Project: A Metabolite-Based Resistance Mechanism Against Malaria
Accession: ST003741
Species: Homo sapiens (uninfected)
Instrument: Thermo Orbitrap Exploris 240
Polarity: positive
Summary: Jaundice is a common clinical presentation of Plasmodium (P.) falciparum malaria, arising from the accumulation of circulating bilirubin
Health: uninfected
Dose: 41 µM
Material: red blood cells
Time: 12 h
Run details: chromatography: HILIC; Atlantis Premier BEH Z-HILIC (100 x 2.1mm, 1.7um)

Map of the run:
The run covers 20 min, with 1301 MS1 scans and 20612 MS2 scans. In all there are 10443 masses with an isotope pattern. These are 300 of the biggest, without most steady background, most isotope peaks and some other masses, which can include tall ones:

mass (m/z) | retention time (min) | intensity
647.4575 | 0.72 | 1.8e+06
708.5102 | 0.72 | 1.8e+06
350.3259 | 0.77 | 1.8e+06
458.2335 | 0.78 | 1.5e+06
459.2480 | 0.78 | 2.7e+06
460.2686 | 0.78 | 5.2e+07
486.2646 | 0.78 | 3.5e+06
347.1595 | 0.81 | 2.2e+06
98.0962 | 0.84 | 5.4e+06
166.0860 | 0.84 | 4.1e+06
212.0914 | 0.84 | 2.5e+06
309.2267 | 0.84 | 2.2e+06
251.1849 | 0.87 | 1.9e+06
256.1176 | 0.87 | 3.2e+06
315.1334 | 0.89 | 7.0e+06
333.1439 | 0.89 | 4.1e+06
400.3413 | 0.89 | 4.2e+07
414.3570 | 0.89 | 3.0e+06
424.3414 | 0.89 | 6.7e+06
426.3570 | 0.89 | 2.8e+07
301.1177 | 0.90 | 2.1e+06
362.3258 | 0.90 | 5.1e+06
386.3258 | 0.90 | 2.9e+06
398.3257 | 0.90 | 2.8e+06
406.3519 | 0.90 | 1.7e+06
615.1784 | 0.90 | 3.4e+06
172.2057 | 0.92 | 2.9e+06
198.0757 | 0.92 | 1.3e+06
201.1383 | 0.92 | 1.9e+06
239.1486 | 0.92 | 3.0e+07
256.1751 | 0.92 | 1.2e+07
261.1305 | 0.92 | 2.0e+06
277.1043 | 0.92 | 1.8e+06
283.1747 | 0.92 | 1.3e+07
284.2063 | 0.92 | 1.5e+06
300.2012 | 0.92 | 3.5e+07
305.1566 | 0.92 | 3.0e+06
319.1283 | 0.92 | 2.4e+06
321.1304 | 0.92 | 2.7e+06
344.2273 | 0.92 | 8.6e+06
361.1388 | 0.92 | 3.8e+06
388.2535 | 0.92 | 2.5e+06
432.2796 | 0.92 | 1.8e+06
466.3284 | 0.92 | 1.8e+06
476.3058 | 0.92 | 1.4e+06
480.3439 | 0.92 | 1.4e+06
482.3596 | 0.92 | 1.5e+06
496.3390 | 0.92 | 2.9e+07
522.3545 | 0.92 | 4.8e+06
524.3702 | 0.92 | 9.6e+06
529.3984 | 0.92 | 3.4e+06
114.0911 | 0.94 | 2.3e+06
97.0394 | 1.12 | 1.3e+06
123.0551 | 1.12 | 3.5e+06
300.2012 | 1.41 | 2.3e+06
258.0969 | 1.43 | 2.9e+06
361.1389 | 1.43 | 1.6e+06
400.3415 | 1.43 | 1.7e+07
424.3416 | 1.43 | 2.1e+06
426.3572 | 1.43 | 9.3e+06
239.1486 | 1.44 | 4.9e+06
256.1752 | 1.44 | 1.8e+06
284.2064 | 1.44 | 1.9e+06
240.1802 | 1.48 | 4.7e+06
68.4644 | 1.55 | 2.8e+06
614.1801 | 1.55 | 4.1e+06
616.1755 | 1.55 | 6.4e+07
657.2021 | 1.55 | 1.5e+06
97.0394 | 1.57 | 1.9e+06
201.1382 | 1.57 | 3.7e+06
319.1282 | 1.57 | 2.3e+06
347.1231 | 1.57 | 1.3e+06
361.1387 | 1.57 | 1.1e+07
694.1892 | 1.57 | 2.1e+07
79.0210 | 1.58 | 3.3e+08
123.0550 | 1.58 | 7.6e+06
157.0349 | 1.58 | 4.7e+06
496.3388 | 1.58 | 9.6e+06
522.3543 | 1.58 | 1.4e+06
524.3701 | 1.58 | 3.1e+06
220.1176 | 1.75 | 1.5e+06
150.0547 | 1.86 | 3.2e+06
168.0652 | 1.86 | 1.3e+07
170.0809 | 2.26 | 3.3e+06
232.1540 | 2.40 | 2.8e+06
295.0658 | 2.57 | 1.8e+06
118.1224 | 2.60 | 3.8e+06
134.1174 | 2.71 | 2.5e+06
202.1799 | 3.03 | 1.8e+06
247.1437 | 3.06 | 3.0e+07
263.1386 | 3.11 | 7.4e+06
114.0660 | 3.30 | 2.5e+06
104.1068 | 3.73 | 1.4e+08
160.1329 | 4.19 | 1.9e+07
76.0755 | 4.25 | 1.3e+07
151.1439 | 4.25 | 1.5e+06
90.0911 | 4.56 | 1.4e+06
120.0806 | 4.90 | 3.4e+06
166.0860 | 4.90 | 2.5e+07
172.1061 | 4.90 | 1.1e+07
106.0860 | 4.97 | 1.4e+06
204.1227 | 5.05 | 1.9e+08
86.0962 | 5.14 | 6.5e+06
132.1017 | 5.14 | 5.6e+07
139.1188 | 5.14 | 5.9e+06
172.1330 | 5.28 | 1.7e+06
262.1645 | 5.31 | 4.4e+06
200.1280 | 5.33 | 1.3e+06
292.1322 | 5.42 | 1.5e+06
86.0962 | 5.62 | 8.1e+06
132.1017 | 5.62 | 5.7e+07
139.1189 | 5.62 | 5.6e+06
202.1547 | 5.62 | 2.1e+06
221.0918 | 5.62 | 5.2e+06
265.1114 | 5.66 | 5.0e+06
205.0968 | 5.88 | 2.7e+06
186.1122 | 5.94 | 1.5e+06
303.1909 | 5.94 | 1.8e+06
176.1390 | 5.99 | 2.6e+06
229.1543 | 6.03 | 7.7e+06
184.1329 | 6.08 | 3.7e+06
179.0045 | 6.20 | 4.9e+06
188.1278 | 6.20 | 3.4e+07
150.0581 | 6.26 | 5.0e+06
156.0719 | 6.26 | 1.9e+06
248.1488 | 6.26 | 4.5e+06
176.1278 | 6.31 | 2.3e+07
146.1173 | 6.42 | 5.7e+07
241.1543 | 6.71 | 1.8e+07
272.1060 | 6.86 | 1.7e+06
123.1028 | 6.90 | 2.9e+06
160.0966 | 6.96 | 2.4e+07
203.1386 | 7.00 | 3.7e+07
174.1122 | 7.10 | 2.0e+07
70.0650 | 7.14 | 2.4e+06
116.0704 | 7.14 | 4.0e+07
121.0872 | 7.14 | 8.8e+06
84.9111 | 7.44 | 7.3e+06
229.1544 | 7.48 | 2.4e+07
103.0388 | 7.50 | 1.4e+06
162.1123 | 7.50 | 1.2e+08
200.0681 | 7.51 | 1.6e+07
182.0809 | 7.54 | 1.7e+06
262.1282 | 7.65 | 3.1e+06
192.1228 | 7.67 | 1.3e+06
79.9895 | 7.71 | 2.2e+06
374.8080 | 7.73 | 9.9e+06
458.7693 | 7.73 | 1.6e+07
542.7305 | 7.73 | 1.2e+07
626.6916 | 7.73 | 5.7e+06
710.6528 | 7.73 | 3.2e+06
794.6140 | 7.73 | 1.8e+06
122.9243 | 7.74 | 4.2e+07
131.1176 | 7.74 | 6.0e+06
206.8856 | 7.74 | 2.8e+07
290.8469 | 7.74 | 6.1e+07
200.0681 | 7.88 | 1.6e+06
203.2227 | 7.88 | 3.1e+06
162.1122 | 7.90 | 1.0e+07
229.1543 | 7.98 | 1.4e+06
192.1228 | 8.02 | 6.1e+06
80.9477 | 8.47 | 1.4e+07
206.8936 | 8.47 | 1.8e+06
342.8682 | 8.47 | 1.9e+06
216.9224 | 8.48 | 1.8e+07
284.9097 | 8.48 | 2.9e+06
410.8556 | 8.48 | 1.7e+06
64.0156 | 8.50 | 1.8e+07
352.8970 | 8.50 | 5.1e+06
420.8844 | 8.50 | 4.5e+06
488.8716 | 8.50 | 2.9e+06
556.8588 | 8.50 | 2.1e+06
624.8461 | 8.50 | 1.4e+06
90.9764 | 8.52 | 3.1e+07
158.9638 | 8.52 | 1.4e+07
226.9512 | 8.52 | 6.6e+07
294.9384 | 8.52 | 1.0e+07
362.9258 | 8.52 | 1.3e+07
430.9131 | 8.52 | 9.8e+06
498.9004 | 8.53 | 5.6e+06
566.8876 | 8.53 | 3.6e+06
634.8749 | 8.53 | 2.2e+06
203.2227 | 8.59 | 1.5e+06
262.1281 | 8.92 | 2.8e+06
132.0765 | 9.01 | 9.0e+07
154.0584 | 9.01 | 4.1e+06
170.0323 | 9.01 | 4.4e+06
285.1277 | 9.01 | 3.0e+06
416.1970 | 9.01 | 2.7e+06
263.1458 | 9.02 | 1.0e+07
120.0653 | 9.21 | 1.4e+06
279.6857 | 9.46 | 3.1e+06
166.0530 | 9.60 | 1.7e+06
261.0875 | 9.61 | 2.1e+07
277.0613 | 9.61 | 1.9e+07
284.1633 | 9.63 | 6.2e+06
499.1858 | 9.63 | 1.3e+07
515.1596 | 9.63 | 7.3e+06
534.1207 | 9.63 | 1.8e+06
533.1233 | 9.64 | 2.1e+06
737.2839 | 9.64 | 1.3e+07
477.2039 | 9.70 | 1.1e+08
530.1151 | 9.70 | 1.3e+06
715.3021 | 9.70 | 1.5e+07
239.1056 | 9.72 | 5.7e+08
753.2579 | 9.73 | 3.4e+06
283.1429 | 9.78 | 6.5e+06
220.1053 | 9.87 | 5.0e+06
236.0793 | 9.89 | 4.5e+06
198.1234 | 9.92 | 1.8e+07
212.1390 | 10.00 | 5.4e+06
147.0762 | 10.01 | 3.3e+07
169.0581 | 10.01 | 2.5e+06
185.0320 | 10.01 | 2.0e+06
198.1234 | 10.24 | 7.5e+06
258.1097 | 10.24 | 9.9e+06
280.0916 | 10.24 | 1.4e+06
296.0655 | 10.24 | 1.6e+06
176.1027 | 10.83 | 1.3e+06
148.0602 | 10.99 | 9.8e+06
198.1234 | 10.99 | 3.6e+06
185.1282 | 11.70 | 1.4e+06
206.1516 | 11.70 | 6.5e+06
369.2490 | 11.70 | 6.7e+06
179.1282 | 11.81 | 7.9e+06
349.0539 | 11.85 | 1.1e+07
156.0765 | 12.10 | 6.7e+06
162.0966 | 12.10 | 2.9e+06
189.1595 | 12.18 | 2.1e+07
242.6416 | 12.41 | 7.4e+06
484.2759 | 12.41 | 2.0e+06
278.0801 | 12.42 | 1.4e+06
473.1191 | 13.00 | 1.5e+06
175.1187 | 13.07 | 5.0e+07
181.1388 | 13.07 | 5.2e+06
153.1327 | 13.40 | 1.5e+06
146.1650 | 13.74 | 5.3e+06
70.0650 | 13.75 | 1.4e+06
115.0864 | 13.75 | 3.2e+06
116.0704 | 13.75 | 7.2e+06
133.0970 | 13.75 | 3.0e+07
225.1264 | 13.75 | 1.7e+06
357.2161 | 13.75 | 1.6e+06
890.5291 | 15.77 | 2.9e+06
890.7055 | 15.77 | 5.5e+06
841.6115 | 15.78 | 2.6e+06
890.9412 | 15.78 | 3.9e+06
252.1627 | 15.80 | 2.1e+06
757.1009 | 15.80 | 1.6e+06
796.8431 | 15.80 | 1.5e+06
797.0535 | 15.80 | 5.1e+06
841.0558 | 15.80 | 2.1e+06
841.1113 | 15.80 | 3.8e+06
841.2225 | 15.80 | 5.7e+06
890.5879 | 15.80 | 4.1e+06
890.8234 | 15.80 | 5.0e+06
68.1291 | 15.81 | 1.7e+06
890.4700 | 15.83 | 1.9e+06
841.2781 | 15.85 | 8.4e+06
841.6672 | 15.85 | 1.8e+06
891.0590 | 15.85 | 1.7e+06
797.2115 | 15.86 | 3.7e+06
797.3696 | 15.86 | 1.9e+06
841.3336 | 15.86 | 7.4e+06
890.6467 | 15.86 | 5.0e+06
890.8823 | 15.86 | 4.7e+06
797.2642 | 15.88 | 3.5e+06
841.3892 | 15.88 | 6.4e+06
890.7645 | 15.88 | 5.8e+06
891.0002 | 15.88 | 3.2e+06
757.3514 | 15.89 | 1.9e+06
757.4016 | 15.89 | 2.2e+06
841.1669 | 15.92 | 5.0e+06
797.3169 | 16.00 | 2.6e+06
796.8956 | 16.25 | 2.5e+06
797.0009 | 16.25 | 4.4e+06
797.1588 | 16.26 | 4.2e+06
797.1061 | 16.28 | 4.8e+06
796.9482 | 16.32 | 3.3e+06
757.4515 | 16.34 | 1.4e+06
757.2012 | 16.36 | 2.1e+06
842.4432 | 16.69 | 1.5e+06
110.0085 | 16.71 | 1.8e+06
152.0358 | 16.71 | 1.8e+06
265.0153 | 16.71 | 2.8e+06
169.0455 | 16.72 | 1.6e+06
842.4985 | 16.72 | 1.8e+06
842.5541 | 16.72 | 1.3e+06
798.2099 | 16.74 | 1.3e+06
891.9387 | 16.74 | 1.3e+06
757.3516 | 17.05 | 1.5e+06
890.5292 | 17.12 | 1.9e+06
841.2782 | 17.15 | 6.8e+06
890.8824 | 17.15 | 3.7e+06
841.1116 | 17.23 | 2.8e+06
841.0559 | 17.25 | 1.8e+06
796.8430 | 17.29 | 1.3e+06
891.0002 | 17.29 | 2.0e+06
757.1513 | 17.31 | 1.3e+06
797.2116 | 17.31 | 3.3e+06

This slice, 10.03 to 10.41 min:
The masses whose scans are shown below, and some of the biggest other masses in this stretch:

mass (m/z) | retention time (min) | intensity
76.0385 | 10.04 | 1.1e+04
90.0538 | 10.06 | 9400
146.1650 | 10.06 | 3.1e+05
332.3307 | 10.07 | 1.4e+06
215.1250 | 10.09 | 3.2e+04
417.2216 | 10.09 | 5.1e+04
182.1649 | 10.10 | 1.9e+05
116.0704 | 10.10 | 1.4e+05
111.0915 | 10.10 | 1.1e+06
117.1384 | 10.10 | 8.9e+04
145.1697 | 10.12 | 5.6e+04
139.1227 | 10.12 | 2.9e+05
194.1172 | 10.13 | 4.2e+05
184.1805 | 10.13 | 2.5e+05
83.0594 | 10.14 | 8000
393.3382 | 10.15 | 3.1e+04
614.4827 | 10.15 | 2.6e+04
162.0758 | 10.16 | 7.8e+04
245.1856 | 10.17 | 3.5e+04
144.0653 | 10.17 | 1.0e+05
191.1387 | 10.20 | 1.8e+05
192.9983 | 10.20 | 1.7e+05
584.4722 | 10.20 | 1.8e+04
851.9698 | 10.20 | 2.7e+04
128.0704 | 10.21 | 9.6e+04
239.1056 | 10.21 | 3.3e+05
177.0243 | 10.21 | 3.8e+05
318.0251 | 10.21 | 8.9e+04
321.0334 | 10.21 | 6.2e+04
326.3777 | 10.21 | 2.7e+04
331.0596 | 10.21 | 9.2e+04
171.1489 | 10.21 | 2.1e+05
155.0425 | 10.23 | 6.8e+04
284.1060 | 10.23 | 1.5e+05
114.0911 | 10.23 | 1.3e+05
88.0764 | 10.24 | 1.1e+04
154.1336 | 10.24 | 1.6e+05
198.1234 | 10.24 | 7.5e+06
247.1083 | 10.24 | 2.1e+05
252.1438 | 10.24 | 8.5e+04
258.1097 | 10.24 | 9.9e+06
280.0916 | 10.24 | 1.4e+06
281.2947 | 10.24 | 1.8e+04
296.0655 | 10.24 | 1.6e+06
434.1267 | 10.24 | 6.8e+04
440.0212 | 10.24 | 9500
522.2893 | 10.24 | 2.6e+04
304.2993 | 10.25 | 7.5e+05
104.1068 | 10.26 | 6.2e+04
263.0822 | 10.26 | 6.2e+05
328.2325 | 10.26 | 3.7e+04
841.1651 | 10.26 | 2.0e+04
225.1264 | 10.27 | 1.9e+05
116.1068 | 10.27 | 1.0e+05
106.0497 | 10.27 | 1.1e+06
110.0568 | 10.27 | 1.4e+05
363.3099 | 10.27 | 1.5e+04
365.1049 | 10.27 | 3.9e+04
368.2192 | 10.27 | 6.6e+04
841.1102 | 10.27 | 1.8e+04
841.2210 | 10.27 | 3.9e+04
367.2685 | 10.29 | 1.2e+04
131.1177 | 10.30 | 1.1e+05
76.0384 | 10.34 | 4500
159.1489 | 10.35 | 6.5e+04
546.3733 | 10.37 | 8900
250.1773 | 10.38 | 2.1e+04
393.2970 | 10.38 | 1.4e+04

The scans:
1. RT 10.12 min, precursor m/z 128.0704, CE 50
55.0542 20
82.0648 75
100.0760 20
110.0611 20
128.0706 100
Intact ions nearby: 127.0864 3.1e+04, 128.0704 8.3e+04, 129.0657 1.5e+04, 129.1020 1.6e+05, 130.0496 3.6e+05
Ion formula C6H10NO2+; adduct and structure open. (p = 1.00).
Peak assignments:
- 55.0542 = C4H7+
- 82.0648 = C5H8N+
- 100.0760 = C5H10NO+
- 128.0706 = C6H10NO2+ (precursor)
Ranked candidates:
- O=C(O)C1=NCCCC1 as [M+H]+, p=31%
- Isoguvacine, O=C(O)C1=CCNCC1 as [M+H]+, p=7%
- O=C(O)C1CCC(O)CN1 as [M+H-H2O]+, p=4%
- 4-Methylene-proline, C=C1CNC(C(=O)O)C1 as [M+H]+, p=4%
- something else, p=54%

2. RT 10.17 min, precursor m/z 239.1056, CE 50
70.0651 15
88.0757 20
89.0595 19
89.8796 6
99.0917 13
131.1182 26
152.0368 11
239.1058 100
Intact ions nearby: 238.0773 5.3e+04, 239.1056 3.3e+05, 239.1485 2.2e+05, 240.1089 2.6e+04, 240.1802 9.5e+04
4-(2-Hydroxyethyl)-1-piperazineethanesulfonic acid, O=S(=O)(O)CCN1CCN(CCO)CC1; C8H18N2O4S, [M+H]+. No standard was run. (p = 0.93). Class: Diazinanes.
Peak assignments:
- 70.0651 = C4H8N+
- 88.0757 = C4H10NO+
- 89.0595 = C4H9O2+
- 99.0917 = C5H11N2+
- 131.1182 = C6H15N2O+ from *N1CCN(CCO)CC1
- 152.0368 = C4H10NO3S+
- 239.1058 = C8H19N2O4S+ (precursor)
Ranked candidates for C8H18N2O4S [M+H]+:
- 4-(2-Hydroxyethyl)-1-piperazineethanesulfonic acid, O=S(=O)(O)CCN1CCN(CCO)CC1, p=93%
- something else, p=7%

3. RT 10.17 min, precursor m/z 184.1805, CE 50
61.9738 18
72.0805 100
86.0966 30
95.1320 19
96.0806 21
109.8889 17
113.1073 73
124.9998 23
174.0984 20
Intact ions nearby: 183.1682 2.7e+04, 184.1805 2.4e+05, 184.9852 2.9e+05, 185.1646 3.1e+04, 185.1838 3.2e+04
Ion formula C10H22N3+; adduct and structure open. (p = 0.99).
Peak assignments:
- 72.0805 = C4H10N+
- 86.0966 = C5H12N+
- 96.0806 = C6H10N+
- 113.1073 = C6H13N2+

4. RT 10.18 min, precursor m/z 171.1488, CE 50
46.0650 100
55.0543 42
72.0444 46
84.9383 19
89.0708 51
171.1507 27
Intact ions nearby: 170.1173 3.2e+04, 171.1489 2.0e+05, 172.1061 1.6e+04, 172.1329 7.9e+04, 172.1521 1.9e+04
Likely formula C9H18N2O ([M+H]+, ion C9H19N2O+). (p = 0.99). Class: Organic carbonic acids and derivatives.
Peak assignments:
- 46.0650 = C2H8N+
- 55.0543 = C4H7+
- 72.0444 = C3H6NO+
- 89.0708 = C3H9N2O+
- 171.1507 = C9H19N2O+ (precursor)
Ranked candidates for C9H18N2O [M+H]+:
- 3-Cyclohexyl-1,1-dimethylurea, CN(C)C(=O)NC1CCCCC1, p=31%
- something else, p=69%

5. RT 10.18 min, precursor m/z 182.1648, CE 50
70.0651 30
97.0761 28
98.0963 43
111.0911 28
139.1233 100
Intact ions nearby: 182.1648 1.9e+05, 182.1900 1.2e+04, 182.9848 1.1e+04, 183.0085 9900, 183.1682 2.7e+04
Likely formula C10H19N3 ([M+H]+, ion C10H20N3+). (p = 0.80).
Peak assignments:
- 70.0651 = C4H8N+
- 97.0761 = C5H9N2+
- 98.0963 = C6H12N+
- 111.0911 = C6H11N2+
- 139.1233 = C8H15N2+

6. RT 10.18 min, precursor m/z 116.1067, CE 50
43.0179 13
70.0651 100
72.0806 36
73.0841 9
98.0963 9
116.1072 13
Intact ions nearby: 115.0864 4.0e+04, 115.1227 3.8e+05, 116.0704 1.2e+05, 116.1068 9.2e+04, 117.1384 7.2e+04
Ion formula C6H14NO+; adduct and structure open. (p = 1.00).
Peak assignments:
- 43.0179 = C2H3O+
- 70.0651 = C4H8N+
- 72.0806 = C4H10N+
- 98.0963 = C6H12N+
- 116.1072 = C6H14NO+ (precursor)

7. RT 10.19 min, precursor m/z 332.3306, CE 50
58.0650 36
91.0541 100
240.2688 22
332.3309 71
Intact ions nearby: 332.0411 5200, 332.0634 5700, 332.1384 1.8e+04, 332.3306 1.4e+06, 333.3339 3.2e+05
[M]+ of C23H42N: Benzyl-dimethyl-tetradecylammonium, CCCCCCCCCCCCCC[N+](C)(C)Cc1ccccc1, or an isomer much like it. (p = 0.96).
Peak assignments:
- 58.0650 = C3H8N+
- 91.0541 = C7H7+
- 240.2688 = C16H34N+
- 332.3309 = C23H42N+ (precursor)

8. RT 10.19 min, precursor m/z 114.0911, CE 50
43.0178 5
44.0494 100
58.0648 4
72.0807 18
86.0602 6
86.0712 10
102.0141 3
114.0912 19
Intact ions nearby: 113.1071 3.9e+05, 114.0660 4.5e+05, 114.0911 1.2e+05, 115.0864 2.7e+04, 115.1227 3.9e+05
Ion formula C6H12NO+; adduct and structure open. (p = 0.97).
Peak assignments:
- 43.0178 = C2H3O+
- 44.0494 = C2H6N+
- 72.0807 = C4H10N+
- 86.0602 = C4H8NO+
- 114.0912 = C6H12NO+ (precursor)

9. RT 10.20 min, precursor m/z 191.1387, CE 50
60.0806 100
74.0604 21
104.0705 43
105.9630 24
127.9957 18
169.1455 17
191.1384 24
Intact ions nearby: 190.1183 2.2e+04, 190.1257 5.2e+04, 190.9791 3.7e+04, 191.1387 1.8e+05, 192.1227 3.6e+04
Ion formula C8H19N2O3+; adduct and structure open. (p = 1.00).
Peak assignments:
- 60.0806 = C3H10N+
- 74.0604 = C3H8NO+
- 104.0705 = C4H10NO2+
- 191.1384 = C8H19N2O3+ (precursor)

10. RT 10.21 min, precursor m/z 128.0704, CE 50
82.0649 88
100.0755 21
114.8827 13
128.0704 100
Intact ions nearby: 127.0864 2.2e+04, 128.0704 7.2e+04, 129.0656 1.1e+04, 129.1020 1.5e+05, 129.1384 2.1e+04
Ion formula C6H10NO2+; adduct and structure open. (p = 0.99).
Peak assignments:
- 82.0649 = C5H8N+
- 100.0755 = C5H10NO+
- 128.0704 = C6H10NO2+ (precursor)

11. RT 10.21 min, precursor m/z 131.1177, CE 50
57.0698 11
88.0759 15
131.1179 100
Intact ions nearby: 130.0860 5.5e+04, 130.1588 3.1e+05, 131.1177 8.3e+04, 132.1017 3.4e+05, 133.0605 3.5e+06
Ion formula C6H15N2O+; adduct and structure open. May be an in-source fragment. (p = 1.00).
Peak assignments:
- 57.0698 = C4H9+
- 88.0759 = C4H10NO+
- 131.1179 = C6H15N2O+ (precursor)

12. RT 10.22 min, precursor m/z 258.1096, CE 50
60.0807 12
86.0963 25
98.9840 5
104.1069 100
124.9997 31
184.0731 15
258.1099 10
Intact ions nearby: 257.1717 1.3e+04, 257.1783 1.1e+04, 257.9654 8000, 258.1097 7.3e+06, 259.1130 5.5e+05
C8H20NO6P, seen as [M+H]+. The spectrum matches Glycero-3-phosphocholine, C[N+](C)(C)CCOP(=O)([O-])OCC(O)CO (MSI level 2).
Peak assignments:
- 60.0807 = C3H10N+
- 86.0963 = C5H12N+
- 98.9840 = H4O4P+
- 104.1069 = C5H14NO+
- 124.9997 = C2H6O4P+
- 184.0731 = C5H15NO4P+
- 258.1099 = C8H21NO6P+ (precursor)

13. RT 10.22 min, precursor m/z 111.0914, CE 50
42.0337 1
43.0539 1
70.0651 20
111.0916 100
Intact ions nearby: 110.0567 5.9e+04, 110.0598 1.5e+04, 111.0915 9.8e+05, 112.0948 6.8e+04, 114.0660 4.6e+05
Ion formula C6H11N2+; adduct and structure open. (p = 0.99).
Peak assignments:
- 42.0337 = C2H4N+
- 43.0539 = C3H7+
- 70.0651 = C4H8N+
- 111.0916 = C6H11N2+ (precursor)

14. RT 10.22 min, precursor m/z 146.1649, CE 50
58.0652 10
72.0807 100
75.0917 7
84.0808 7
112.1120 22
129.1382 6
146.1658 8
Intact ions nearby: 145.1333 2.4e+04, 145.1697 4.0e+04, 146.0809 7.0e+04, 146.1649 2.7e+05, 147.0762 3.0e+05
Level 2: spermidine | C7H19N3 | [M+H]+ | NCCCCNCCCN.
Peak assignments:
- 58.0652 = C3H8N+
- 72.0807 = C4H10N+ from *CCCCN
- 75.0917 = C3H11N2+
- 129.1382 = C7H17N2+
- 146.1658 = C7H20N3+ (precursor)

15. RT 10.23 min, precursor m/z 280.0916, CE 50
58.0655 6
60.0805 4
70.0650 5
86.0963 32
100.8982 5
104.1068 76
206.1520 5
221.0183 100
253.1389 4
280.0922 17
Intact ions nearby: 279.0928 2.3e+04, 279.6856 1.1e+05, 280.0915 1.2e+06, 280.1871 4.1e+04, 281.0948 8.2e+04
Elutes with scan 12, and together they fit one molecule, C8H20NO6P, as [M+H]+ there and [M+Na]+ here. Glycero-3-phosphocholine, C[N+](C)(C)CCOP(=O)([O-])OCC(O)CO; C8H20NO6P, [M+Na]+. No standard was run. (p = 0.98). Class: Glycerophospholipids.
Peak assignments:
- 58.0655 = C3H8N+ dimethyliminium
- 70.0650 = C4H8N+
- 86.0963 = C5H12N+
- 104.1068 = C5H14NO+ choline
- 221.0183 = C5H11NaO6P+ from *CCOP(=O)([O-])OCC(O)CO
- 280.0922 = C8H20NNaO6P+ (precursor)
Ranked candidates for C8H20NO6P [M+Na]+:
- Glycero-3-phosphocholine, C[N+](C)(C)CCOP(=O)([O-])OCC(O)CO, p=98%
- something else, p=2%

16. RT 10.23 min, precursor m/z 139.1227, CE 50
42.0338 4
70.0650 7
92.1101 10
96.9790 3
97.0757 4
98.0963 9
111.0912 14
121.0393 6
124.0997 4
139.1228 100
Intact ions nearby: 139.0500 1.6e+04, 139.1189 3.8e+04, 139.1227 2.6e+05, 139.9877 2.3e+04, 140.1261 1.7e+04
Ion formula C8H15N2+; adduct and structure open. (p = 1.00).
Peak assignments:
- 42.0338 = C2H4N+
- 70.0650 = C4H8N+
- 97.0757 = C5H9N2+
- 98.0963 = C6H12N+
- 111.0912 = C6H11N2+
- 139.1228 = C8H15N2+ (precursor)

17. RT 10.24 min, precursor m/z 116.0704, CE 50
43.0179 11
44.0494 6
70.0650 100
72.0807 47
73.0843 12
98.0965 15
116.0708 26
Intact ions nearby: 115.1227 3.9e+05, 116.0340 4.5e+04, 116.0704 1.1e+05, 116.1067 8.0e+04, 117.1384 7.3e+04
Proline, O=C(O)C1CCCN1; C5H9NO2, [M+H]+. No standard was run. (p = 0.93). Class: Carboxylic acids and derivatives.
Peak assignments:
- 43.0179 = C2H3O+
- 44.0494 = C2H6N+
- 70.0650 = C4H8N+ pyrrolinium (proline/pyrrolidine immonium)
- 72.0807 = C4H10N+
- 116.0708 = C5H10NO2+ (precursor)
Ranked candidates for C5H9NO2 [M+H]+:
- Proline, O=C(O)C1CCCN1, p=93%
- something else, p=7%

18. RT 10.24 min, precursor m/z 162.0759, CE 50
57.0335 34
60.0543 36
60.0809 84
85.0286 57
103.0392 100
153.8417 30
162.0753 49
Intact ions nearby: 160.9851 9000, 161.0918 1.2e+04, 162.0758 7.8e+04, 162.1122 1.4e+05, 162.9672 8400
Ion formula C6H12NO4+; adduct and structure open. (p = 1.00).
Peak assignments:
- 57.0335 = C3H5O+
- 60.0809 = C3H10N+
- 85.0286 = C4H5O2+
- 103.0392 = C4H7O3+
- 162.0753 = C6H12NO4+ (precursor)
Ranked candidates for C6H11NO4 [M+H]+:
- 3-aminoadipic acid, NC(CCC(=O)O)CC(=O)O, p=5%
- Aminoadipate, NC(CCCC(=O)O)C(=O)O, p=4%
- 6-amino-4-hydroxy-6-oxohexanoic acid, NC(=O)CC(O)CCC(=O)O, p=4%
- something else, p=87%

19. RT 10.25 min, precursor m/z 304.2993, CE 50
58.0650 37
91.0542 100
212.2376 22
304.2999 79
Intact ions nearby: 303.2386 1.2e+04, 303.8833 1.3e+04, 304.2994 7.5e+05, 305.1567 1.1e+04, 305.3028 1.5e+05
[M]+ of C21H38N: Benzododecinium, CCCCCCCCCCCC[N+](C)(C)Cc1ccccc1, or an isomer much like it. (p = 0.97).
Peak assignments:
- 58.0650 = C3H8N+
- 91.0542 = C7H7+
- 212.2376 = C14H30N+
- 304.2999 = C21H38N+ (precursor)

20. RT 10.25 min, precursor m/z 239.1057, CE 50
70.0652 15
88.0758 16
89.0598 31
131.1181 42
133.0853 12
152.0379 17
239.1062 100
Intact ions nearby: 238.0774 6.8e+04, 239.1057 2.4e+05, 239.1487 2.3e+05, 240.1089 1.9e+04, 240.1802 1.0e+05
4-(2-Hydroxyethyl)-1-piperazineethanesulfonic acid, O=S(=O)(O)CCN1CCN(CCO)CC1; C8H18N2O4S, [M+H]+. No standard was run. (p = 0.94).
Peak assignments:
- 70.0652 = C4H8N+
- 88.0758 = C4H10NO+
- 89.0598 = C4H9O2+
- 131.1181 = C6H15N2O+ from *N1CCN(CCO)CC1
- 133.0853 = C6H13O3+
- 152.0379 = C4H10NO3S+
- 239.1062 = C8H19N2O4S+ (precursor)
Ranked candidates for C8H18N2O4S [M+H]+:
- 4-(2-Hydroxyethyl)-1-piperazineethanesulfonic acid, O=S(=O)(O)CCN1CCN(CCO)CC1, p=94%
- something else, p=6%

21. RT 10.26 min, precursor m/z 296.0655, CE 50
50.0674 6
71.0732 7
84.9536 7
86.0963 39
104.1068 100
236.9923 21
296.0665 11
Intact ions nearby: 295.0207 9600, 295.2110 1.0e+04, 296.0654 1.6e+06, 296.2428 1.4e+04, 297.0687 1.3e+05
Appears at about the same time as scan 12, and together they fit one molecule, C8H20NO6P, as [M+H]+ there and [M+K]+ here. Glycero-3-phosphocholine, C[N+](C)(C)CCOP(=O)([O-])OCC(O)CO; C8H20NO6P, [M+K]+. No standard was run. (p = 0.94).
Peak assignments:
- 86.0963 = C5H12N+
- 104.1068 = C5H14NO+ choline
- 236.9923 = C5H11KO6P+ from *CCOP(=O)([O-])OCC(O)CO
- 296.0665 = C8H20KNO6P+ (precursor)
Ranked candidates for C8H20NO6P [M+K]+:
- Glycero-3-phosphocholine, C[N+](C)(C)CCOP(=O)([O-])OCC(O)CO, p=94%
- something else, p=6%

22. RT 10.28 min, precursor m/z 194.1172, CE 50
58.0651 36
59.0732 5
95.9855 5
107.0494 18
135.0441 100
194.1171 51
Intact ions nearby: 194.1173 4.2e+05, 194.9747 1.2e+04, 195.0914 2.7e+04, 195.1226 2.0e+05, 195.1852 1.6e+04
Neutral losses: C3H9N to 135.0441. Small ions: 107.0494 C7H7O+, 58.0651 C3H8N+. Formula: undetermined. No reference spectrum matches.

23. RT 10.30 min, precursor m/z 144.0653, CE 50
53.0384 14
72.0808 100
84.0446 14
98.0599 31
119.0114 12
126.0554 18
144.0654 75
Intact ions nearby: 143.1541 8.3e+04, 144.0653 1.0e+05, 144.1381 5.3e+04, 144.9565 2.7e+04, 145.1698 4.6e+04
Likely formula C6H9NO3 ([M+H]+, ion C6H10NO3+). (p = 0.86) The spectrum may be mixed.
Peak assignments:
- 53.0384 = C4H5+
- 72.0808 = C4H10N+
- 84.0446 = C4H6NO+
- 98.0599 = C5H8NO+
- 126.0554 = C6H8NO2+
- 144.0654 = C6H10NO3+ (precursor)
Ranked candidates for C6H9NO3 [M+H]+:
- Trimethadione, CN1C(=O)OC(C)(C)C1=O, p=23%
- something else, p=77%

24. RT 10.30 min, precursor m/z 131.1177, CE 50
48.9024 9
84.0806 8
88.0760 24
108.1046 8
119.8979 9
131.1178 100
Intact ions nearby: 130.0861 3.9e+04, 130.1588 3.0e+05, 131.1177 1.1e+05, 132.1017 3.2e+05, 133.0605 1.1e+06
Likely formula C6H14N2O ([M+H]+, ion C6H15N2O+). (p = 0.82).
Peak assignments:
- 84.0806 = C5H10N+
- 88.0760 = C4H10NO+
- 131.1178 = C6H15N2O+ (precursor)
Ranked candidates for C6H14N2O [M+H]+:
- 1-Piperazineethanol, OCCN1CCNCC1, p=15%
- something else, p=85%

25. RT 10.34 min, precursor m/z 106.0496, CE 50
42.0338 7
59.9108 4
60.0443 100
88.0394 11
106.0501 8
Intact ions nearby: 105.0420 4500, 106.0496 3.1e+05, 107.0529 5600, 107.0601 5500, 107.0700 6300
[M+H]+ of C3H7NO3, probably SERINE, NC(CO)C(=O)O. (p = 0.85).
Peak assignments:
- 42.0338 = C2H4N+
- 60.0443 = C2H6NO+
- 88.0394 = C3H6NO2+
- 106.0501 = C3H8NO3+ (precursor)
Ranked candidates for C3H7NO3 [M+H]+:
- SERINE, NC(CO)C(=O)O, p=85%
- something else, p=15%

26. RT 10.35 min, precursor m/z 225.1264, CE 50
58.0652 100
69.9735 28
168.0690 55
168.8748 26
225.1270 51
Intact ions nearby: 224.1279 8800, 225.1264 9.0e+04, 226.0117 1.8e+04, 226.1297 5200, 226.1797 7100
Likely formula C8H20N2O3S ([M+H]+, ion C8H21N2O3S+). (p = 0.72).
Peak assignments:
- 58.0652 = C3H8N+
- 168.0690 = C5H14NO3S+
- 225.1270 = C8H21N2O3S+ (precursor)

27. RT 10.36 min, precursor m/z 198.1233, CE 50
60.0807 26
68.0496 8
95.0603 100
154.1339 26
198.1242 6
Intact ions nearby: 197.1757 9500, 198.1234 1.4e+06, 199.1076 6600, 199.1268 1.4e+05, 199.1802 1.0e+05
[M+H]+ of C9H15N3O2, probably Hercynine, C[N+](C)(C)C(Cc1cnc[nH]1)C(=O)[O-]. (p = 0.71).
Peak assignments:
- 60.0807 = C3H10N+ protonated trimethylamine
- 68.0496 = C4H6N+
- 95.0603 = C5H7N2+
- 154.1339 = C8H16N3+
- 198.1242 = C9H16N3O2+ (precursor)
Ranked candidates for C9H15N3O2 [M+H]+:
- Hercynine, C[N+](C)(C)C(Cc1cnc[nH]1)C(=O)[O-], p=71%
- something else, p=29%

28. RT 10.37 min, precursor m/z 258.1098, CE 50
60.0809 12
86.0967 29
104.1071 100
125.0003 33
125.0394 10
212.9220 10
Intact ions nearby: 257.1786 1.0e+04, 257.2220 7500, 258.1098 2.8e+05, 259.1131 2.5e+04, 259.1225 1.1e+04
Small ions: 104.1071 C5H14NO+, 86.0967 C5H12N+, 60.0809 C3H10N+. Often a marker: 104.1071 (choline), 86.0967 (leucine or isoleucine immonium); isomers are possible. Formula: undetermined. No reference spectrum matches.

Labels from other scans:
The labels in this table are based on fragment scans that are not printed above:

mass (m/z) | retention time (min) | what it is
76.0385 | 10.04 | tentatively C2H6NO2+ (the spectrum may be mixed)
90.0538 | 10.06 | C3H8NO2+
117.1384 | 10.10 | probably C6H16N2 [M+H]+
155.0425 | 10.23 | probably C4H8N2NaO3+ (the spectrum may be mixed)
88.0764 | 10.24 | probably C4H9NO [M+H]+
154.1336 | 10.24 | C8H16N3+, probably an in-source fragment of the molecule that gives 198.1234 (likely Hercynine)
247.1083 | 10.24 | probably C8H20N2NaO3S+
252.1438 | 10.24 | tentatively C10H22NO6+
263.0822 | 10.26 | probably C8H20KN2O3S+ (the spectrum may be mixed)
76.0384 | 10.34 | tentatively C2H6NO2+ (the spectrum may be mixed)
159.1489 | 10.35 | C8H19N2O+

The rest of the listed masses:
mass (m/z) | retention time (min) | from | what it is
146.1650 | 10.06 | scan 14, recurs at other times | putatively spermidine, C7H19N3 [M+H]+ (perhaps background, or a peak's tail)
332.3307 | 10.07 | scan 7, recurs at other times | Benzyl-dimethyl-tetradecylammonium or an isomer, C23H42N [M]+, usually a lab contaminant (perhaps background, or a peak's tail)
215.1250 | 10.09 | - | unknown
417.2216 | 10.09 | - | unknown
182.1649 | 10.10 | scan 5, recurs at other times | probably C10H19N3 [M+H]+ (perhaps background, or a peak's tail)
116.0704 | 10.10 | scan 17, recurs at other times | Proline, C5H9NO2 [M+H]+ (perhaps background, or a peak's tail)
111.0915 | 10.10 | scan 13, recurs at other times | C6H11N2+ (perhaps background, or a peak's tail)
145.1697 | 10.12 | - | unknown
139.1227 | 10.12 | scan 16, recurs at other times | C8H15N2+ (perhaps background, or a peak's tail)
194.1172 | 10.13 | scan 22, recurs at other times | unknown (perhaps background, or a peak's tail)
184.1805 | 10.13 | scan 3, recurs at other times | C10H22N3+ (perhaps background, or a peak's tail)
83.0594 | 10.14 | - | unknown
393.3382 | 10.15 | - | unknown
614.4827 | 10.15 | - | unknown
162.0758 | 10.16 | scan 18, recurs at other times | C6H12NO4+ (perhaps background, or a peak's tail)
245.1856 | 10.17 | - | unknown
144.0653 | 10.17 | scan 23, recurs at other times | probably C6H9NO3 [M+H]+ (the spectrum may be mixed) (perhaps background, or a peak's tail)
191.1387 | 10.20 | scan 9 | C8H19N2O3+
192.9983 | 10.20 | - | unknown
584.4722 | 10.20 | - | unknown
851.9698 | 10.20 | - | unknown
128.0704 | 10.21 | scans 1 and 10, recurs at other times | C6H10NO2+ (perhaps background, or a peak's tail)
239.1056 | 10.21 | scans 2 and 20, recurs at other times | 4-(2-Hydroxyethyl)-1-piperazineethanesulfonic acid, C8H18N2O4S [M+H]+, usually a lab contaminant (perhaps background, or a peak's tail)
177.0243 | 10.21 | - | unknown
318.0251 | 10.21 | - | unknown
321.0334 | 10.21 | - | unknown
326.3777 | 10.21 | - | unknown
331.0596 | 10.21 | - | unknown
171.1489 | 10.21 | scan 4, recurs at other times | probably C9H18N2O [M+H]+ (perhaps background, or a peak's tail)
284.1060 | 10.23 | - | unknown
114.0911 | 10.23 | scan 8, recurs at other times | C6H12NO+ (perhaps background, or a peak's tail)
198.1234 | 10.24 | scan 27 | likely Hercynine, C9H15N3O2 [M+H]+
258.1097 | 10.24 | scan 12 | putatively Glycero-3-phosphocholine, C8H20NO6P [M+H]+
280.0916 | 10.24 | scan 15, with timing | probably [M+Na]+ of the molecule that gives 258.1097 (putatively Glycero-3-phosphocholine)
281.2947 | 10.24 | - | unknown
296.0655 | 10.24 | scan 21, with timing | probably [M+K]+ of the molecule that gives 258.1097 (putatively Glycero-3-phosphocholine)
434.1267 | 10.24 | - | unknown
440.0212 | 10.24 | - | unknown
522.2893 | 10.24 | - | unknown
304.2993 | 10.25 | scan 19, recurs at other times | Benzododecinium or an isomer, C21H38N [M]+, usually a lab contaminant (perhaps background, or a peak's tail)
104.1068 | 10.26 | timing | probably an in-source fragment of the molecule that gives 258.1097 (putatively Glycero-3-phosphocholine)
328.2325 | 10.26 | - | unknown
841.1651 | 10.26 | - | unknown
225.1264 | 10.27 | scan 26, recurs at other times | probably C8H20N2O3S [M+H]+ (perhaps background, or a peak's tail)
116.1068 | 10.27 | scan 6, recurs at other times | C6H14NO+ (perhaps background, or a peak's tail)
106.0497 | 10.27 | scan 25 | likely SERINE, C3H7NO3 [M+H]+
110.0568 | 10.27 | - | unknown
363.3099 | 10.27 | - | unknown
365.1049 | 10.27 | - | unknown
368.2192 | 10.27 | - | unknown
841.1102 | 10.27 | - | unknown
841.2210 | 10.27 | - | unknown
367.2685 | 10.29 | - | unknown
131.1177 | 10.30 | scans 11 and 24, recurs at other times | probably C6H14N2O [M+H]+ (perhaps background, or a peak's tail)
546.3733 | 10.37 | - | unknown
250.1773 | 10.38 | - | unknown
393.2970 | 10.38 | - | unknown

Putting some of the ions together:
- At 10.24 min, 4 masses probably come from one molecule, putatively Glycero-3-phosphocholine (C8H20NO6P): 258.1097 [M+H]+, 280.0916 [M+Na]+, 296.0655 [M+K]+ and 104.1068 fragment.
- At 10.24 min, 2 masses probably come from one molecule, likely Hercynine (C9H15N3O2): 198.1234 [M+H]+ and 154.1336 fragment.